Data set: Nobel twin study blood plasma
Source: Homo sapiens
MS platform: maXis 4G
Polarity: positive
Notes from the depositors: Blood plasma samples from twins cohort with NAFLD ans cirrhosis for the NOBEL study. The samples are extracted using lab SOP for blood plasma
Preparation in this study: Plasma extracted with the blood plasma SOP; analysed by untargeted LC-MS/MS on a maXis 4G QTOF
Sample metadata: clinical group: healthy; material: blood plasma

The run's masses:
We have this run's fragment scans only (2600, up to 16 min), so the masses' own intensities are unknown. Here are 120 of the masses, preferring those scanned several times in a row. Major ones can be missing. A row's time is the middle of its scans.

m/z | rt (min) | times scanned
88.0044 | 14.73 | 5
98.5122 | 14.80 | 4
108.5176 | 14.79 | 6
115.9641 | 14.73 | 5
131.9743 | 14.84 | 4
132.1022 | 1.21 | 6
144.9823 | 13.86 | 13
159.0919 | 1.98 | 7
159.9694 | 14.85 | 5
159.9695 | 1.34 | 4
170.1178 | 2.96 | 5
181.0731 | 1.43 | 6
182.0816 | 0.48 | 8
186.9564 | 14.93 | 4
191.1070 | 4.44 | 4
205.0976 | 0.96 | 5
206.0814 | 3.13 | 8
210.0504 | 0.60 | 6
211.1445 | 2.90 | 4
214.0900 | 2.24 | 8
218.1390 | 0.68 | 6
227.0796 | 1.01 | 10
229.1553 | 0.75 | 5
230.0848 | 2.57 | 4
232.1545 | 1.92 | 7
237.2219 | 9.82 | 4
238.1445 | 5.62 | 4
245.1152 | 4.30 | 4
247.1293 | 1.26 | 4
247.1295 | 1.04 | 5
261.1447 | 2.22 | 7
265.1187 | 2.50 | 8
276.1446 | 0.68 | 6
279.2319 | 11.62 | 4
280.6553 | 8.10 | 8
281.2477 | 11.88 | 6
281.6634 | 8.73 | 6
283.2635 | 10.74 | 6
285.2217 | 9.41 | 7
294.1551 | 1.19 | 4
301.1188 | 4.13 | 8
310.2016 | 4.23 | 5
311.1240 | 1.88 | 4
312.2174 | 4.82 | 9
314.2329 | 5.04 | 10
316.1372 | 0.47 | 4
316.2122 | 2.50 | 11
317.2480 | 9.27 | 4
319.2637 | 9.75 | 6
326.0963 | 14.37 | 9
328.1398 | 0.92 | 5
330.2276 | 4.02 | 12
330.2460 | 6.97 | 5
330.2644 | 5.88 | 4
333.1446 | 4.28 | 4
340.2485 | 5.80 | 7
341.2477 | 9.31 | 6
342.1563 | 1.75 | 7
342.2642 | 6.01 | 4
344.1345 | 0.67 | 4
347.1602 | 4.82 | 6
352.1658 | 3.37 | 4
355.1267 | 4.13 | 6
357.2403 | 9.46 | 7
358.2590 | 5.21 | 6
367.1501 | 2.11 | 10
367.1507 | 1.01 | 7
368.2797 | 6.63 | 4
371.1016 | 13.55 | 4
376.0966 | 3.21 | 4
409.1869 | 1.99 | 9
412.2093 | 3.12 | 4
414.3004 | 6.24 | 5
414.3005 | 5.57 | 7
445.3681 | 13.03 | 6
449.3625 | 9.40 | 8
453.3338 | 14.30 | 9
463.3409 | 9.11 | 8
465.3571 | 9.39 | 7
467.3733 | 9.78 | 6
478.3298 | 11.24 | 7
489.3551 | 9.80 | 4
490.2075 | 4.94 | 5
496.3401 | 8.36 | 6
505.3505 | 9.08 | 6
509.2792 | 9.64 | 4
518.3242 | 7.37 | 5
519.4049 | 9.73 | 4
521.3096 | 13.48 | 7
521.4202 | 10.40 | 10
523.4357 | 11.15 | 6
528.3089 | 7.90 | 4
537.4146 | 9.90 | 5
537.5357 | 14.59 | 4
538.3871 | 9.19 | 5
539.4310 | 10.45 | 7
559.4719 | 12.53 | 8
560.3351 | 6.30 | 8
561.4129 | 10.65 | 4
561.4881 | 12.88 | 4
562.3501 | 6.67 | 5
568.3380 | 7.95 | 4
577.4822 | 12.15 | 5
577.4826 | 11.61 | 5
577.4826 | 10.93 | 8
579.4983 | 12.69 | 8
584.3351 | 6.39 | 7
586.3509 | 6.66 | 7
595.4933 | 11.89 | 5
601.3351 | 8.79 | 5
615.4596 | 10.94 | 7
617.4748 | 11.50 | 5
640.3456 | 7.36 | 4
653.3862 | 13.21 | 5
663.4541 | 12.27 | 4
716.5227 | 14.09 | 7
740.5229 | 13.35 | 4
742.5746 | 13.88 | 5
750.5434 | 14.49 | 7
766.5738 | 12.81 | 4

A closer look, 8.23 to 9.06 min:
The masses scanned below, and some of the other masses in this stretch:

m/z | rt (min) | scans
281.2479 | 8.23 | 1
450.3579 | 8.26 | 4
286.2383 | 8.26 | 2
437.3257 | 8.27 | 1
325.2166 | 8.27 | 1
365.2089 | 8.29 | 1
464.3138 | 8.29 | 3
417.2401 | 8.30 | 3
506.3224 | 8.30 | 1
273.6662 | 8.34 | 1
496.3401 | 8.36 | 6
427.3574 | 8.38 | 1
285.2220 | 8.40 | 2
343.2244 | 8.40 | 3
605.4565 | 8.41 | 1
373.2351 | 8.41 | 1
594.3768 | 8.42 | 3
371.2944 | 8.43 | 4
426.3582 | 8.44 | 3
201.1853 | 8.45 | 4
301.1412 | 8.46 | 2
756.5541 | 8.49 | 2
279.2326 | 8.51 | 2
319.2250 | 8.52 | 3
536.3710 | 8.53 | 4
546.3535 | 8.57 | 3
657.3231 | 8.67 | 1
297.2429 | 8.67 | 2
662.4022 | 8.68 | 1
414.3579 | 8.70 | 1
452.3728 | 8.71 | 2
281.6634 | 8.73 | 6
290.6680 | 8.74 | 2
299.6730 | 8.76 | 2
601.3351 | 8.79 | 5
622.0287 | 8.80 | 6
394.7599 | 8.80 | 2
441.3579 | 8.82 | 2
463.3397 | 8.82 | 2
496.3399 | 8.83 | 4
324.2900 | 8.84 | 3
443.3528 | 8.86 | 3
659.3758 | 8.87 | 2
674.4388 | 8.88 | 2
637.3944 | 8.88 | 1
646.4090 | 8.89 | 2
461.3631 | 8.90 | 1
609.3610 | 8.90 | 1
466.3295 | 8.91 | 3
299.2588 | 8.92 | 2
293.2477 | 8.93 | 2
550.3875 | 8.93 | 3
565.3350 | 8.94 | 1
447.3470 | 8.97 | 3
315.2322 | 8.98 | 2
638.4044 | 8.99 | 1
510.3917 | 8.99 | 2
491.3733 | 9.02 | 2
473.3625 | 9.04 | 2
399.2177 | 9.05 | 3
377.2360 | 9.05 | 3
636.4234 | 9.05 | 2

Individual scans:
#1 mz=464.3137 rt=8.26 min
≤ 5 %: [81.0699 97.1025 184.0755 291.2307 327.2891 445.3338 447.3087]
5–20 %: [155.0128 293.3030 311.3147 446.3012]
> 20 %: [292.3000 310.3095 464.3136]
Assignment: C23H47NO6P+; most likely C23H46NO6P as [M+H]+. No structure assigned.
Structure candidates for C23H46NO6P [M+H]+, most likely first: CCCCCC=CCC=CCCCCCCCCNCCOP(=O)(O)OCC(O)CO (in silico): 0.14; other: 0.86
Peak assignments: 464.3136 = C23H47NO6P+ (precursor); 327.2891 = C20H39O3+; 310.3095 = C20H40NO+; 292.3000 = C20H38N+; 184.0755 = C12H10NO+; 81.0699 = C6H9+

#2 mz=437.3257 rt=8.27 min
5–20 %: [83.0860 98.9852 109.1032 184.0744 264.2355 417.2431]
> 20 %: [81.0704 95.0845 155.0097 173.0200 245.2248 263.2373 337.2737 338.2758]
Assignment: Tentative composition C26H45O5+.

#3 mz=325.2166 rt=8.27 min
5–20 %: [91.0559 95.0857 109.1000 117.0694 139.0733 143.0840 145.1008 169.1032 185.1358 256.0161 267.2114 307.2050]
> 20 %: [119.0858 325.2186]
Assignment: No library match. No confident formula. Low-mass fragments fit 145.1008 C11H13+, 119.0858 C9H11+, 117.0694 C9H9+, 95.0857 C7H11+.

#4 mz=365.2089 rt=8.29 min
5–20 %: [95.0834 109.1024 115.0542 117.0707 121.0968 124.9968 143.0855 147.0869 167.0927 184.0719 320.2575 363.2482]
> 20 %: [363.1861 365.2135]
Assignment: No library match. No confident formula. Low-mass fragments fit 167.0927 C7H11N4O+, 143.0855 C11H11+, 121.0968 C4H13N2O2+, 117.0707 C9H9+, 115.0542 C9H7+.

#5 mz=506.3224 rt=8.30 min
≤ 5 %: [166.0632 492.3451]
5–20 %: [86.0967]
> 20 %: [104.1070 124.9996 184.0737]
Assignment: Fragments are those of a lysophosphatidylcholine. Mass fits LPC 17:2, C25H48NO7P, as [M+H]+.
Peak assignments: 184.0737 = C5H15NO4P+; 166.0632 = C5H13NO3P+; 124.9996 = C2H6O4P+; 104.1070 = C5H14NO+; 86.0967 = C5H12N+

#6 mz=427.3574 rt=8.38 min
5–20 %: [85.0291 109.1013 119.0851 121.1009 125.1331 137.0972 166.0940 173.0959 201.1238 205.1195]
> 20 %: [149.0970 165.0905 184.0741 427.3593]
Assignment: C29H47O2+; most likely C29H46O2 as [M+H]+. No structure assigned.
Structure candidates for C29H46O2 [M+H]+, most likely first: CC(C)=CCCC(C)=CCCC(C)CCCC1(C)CCc2c(C)c(O)c(C)c(C)c2O1: 0.32; Cc1c(C)c2c(c(C)c1O)CCC(C)(CCCC(C)CC=CC(C)C=CCC(C)C)O2: 0.14; C=CC(C(C)CCC=C(C)CCCC(C)C)C1(C)CCc2c(C)c(O)c(C)c(C)c2O1: 0.03; CC(C)=CCCC(C)CCCC(C)=CCCC1(C)CCc2c(C)c(O)c(C)c(C)c2O1 (in silico): 0.03; other: 0.48
Peak assignments: 427.3593 = C29H47O2+ (precursor); 173.0959 = C12H13O+; 165.0905 = C10H13O2+; 149.0970 = C10H13O+; 137.0972 = C9H13O+; 125.1331 = C9H17+; 121.1009 = C9H13+; 119.0851 = C9H11+; 109.1013 = C8H13+; 85.0291 = C4H5O2+

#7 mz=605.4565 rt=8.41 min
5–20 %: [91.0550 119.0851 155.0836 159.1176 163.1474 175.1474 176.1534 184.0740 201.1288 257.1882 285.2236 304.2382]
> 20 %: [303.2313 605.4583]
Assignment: The ion is C40H61O4+.
Peak assignments: 605.4583 = C40H61O4+ (precursor); 303.2313 = C20H31O2+; 175.1474 = C13H19+; 163.1474 = C12H19+; 159.1176 = C12H15+; 119.0851 = C9H11+; 91.0550 = C7H7+

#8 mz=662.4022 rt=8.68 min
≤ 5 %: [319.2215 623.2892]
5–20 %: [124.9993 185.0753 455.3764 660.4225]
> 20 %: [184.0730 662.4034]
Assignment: Likely the lipid PS 27:2 (C33H60NO10P, [M+H]+).
Peak assignments: 662.4034 = C33H61NO10P+ (precursor); 184.0730 = C5H15NO4P+; 124.9993 = C2H6O4P+

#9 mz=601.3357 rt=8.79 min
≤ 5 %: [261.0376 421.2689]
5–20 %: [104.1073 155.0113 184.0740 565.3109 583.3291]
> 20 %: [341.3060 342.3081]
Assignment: Tentatively the lipid LPI 18:0 (C27H53O12P, [M+H]+). A better scan would help confirm this.
Peak assignments: 341.3060 = C21H41O3+; 261.0376 = C6H14O9P+; 155.0113 = C3H8O5P+

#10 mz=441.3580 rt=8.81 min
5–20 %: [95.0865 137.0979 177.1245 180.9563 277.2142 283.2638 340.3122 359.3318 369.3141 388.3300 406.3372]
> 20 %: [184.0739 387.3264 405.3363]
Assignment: C26H49O5+; most likely C26H48O5 as [M+H]+. No structure assigned. Class: Fatty Acyls.
Structure candidates for C26H48O5 [M+H]+, most likely first: CCCCCCCCCCCCCCCC(O)CC(O)CC(O)CC1CC=CC(=O)O1: 0.22; 3-(11-cyclohexylpentadecyl)-3-hydroxypentanedioic acid, CCCCC(CCCCCCCCCCC(O)(CC(=O)O)CC(=O)O)C1CCCCC1: 0.09; Passifloricin A, CCCCCCCCCCCCCCC(O)CCC(O)CC(O)CC1CC=CC(=O)O1: 0.09; other: 0.60
Peak assignments: 405.3363 = C26H45O3+ loss of 2 H2O; 387.3264 = C26H43O2+ loss of 3 H2O; 369.3141 = C26H41O+; 359.3318 = C25H43O+; 340.3122 = C25H40+•; 283.2638 = C18H35O2+; 95.0865 = C7H11+

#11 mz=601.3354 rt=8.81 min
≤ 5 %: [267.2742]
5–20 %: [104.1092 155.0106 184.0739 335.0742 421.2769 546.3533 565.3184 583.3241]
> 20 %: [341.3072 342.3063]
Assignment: Tentative composition C27H54O12P+. A better scan would help confirm this.

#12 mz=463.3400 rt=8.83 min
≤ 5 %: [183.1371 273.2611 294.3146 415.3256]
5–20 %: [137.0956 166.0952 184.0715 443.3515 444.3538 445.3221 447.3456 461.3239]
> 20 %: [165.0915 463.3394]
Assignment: Comes out with scan 10, and together they fit one molecule, C26H48O5, as [M+H]+ there and [M+Na]+ here. Without that clue: Tentative composition C28H47O5+. A better scan would help confirm this.
Peak assignments: 463.3394 = C28H47O5+ (precursor); 165.0915 = C10H13O2+; 137.0956 = C9H13O+

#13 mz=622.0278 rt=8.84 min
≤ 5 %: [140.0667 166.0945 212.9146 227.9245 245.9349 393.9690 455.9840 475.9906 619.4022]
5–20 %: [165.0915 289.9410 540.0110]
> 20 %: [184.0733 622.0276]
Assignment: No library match. No confident formula. Low-mass fragments fit 165.0915 C10H13O2+.

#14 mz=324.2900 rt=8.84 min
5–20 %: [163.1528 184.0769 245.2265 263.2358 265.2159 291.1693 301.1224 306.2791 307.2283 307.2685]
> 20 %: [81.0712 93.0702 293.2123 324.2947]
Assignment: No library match. No confident formula. Mass differences fit H2O to 306.2791, C3H9N to 265.2159. Low-mass fragments fit 93.0702 C7H9+.

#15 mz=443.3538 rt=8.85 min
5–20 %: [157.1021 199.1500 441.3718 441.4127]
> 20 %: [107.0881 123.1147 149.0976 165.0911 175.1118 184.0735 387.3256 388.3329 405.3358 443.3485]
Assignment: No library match. Formula candidates: C29H47O3+, score 0.17.

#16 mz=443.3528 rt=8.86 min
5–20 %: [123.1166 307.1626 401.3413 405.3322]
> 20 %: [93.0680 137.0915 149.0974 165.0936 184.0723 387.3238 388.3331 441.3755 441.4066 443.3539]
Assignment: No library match. No confident formula. Mass differences fit C2H2O to 401.3413. Low-mass fragments fit 123.1166 C9H15+.

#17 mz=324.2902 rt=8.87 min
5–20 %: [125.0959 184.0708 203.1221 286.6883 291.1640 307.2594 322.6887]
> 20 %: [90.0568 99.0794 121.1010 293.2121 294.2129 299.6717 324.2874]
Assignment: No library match. No confident formula. Low-mass fragments fit 121.1010 C9H13+.

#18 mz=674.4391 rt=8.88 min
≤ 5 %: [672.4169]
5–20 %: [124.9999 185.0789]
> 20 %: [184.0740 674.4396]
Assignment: Tentative composition C35H65NO9P+.
Peak assignments: 674.4396 = C35H65NO9P+ (precursor); 184.0740 = C5H15NO4P+; 124.9999 = C2H6O4P+

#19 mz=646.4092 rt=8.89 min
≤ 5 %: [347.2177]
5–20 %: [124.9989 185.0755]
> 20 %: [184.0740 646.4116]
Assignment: Tentative composition C33H61NO9P+.
Peak assignments: 646.4116 = C33H61NO9P+ (precursor); 184.0740 = C5H15NO4P+

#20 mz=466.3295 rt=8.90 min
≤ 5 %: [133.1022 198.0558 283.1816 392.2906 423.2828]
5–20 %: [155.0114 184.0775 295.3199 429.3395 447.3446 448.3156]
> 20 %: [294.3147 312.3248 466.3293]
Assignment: Tentatively the lipid LPE O-18:1 (C23H48NO6P, [M+H]+). A better scan would help confirm this.
Peak assignments: 466.3293 = C23H49NO6P+ (precursor); 294.3147 = C20H40N+; 155.0114 = C3H8O5P+; 133.1022 = C10H13+

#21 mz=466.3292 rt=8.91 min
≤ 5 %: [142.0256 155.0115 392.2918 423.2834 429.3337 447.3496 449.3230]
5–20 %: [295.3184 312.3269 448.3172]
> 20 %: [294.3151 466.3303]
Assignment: Tentatively the lipid LPE O-18:1 (C23H48NO6P, [M+H]+). A better scan would help confirm this.
Peak assignments: 448.3172 = C23H47NO5P+ loss of H2O; 392.2918 = C20H43NO4P+ loss of C3H6O2; 312.3269 = C20H42NO+; 294.3151 = C20H40N+; 155.0115 = C3H8O5P+; 142.0256 = C2H9NO4P+

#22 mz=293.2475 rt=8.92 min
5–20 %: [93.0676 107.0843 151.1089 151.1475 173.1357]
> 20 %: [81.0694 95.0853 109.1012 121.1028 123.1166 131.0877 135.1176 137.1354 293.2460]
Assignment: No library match. No confident formula. Low-mass fragments fit 135.1176 C10H15+, 123.1166 C9H15+, 109.1012 C8H13+, 95.0853 C7H11+, 81.0694 C6H9+.

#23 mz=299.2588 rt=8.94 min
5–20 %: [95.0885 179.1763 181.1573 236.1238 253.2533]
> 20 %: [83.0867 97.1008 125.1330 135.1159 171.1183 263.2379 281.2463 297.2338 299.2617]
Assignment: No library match. No confident formula. Mass differences fit 2 H2O to 263.2379, CH2O2 to 253.2533. Low-mass fragments fit 125.1330 C9H17+, 97.1008 C7H13+.

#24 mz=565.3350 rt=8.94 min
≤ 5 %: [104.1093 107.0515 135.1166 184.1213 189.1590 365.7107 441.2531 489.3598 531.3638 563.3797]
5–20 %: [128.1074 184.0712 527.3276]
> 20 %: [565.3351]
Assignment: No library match. No confident formula. Low-mass fragments fit 135.1166 C10H15+, 128.1074 C7H14NO+.

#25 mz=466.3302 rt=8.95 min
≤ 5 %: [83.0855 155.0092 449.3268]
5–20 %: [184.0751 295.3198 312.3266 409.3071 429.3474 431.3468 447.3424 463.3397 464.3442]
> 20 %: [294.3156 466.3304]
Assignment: Tentatively the lipid LPE O-18:1 (C23H48NO6P, [M+H]+).

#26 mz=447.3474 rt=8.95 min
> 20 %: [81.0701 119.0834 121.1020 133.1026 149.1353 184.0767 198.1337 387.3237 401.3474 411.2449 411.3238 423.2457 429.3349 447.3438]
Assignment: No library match. No confident formula. Low-mass fragments fit 121.1020 C9H13+, 81.0701 C6H9+.

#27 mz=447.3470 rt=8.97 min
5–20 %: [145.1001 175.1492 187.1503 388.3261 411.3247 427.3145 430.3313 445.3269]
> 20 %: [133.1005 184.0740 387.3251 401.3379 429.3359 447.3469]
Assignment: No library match. No confident formula. Mass differences fit H2O to 429.3359, 2 H2O to 411.3247, C2H4O2 to 387.3251.

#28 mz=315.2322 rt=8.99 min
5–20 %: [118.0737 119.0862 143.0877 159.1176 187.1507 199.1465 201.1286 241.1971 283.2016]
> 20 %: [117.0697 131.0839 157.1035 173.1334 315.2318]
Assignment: The ion is C21H31O2+.

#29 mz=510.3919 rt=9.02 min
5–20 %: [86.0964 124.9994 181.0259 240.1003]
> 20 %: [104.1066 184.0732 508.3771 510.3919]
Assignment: The ion is C26H57NO6P+.

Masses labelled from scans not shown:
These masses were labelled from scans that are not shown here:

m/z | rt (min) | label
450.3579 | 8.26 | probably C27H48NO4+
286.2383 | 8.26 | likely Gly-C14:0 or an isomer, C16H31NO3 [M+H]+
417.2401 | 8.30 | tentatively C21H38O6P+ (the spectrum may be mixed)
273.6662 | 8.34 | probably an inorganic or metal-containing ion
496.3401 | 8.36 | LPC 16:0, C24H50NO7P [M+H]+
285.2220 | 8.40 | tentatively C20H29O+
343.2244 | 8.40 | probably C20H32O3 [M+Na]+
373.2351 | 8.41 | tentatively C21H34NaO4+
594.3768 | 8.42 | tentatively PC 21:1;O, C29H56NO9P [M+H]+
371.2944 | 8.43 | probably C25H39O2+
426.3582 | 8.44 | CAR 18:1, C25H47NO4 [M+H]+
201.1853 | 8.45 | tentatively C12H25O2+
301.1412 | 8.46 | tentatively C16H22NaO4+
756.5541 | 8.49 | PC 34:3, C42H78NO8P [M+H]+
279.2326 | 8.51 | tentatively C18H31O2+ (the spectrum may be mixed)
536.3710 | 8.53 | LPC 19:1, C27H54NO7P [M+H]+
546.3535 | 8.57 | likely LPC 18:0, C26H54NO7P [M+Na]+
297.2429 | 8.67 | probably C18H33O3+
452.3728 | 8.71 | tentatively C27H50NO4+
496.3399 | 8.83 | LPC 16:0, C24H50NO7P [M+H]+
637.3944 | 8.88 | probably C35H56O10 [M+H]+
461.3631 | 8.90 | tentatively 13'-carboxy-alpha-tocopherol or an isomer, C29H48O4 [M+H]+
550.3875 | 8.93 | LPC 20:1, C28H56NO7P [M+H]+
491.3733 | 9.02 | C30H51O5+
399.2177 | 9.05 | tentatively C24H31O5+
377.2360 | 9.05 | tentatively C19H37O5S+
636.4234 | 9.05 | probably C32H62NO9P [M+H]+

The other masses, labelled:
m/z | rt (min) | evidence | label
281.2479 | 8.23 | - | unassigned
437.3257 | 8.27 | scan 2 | tentatively C26H45O5+
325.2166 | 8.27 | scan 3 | unassigned
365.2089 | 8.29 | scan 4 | unassigned
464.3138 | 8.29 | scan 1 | probably C23H46NO6P [M+H]+
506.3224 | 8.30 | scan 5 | LPC 17:2, C25H48NO7P [M+H]+
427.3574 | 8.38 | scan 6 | probably C29H46O2 [M+H]+
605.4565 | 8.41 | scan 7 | C40H61O4+
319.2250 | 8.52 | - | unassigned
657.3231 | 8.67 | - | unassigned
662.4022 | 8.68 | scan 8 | likely PS 27:2, C33H60NO10P [M+H]+
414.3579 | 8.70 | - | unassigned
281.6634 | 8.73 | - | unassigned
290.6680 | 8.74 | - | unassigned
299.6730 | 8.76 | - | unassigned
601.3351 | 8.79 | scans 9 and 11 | tentatively LPI 18:0, C27H53O12P [M+H]+
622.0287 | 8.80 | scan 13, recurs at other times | unassigned (perhaps background, or a peak's tail)
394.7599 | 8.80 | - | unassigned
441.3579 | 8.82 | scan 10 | probably C26H48O5 [M+H]+
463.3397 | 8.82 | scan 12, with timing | tentatively C28H47O5+, though it may just be [M+Na]+ of the molecule that gives 441.3579 (C26H48O5)
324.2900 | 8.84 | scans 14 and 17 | unassigned
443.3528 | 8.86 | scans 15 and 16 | unassigned
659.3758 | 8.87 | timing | probably [M+Na]+ of the molecule that gives 637.3944 (C35H56O10)
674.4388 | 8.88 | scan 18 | tentatively C35H65NO9P+
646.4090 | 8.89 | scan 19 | tentatively C33H61NO9P+
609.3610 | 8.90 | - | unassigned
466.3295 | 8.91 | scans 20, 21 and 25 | tentatively LPE O-18:1, C23H48NO6P [M+H]+
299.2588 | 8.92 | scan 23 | unassigned
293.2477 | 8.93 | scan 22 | unassigned
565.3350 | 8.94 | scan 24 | unassigned
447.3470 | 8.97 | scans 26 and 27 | unassigned
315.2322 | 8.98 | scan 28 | probably C21H31O2+
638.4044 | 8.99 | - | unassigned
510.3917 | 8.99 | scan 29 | probably C26H57NO6P+
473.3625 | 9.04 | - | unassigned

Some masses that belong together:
- At 8.88 min, 2 masses probably come from one molecule, C35H56O10: 637.3944 [M+H]+ and 659.3758 [M+Na]+.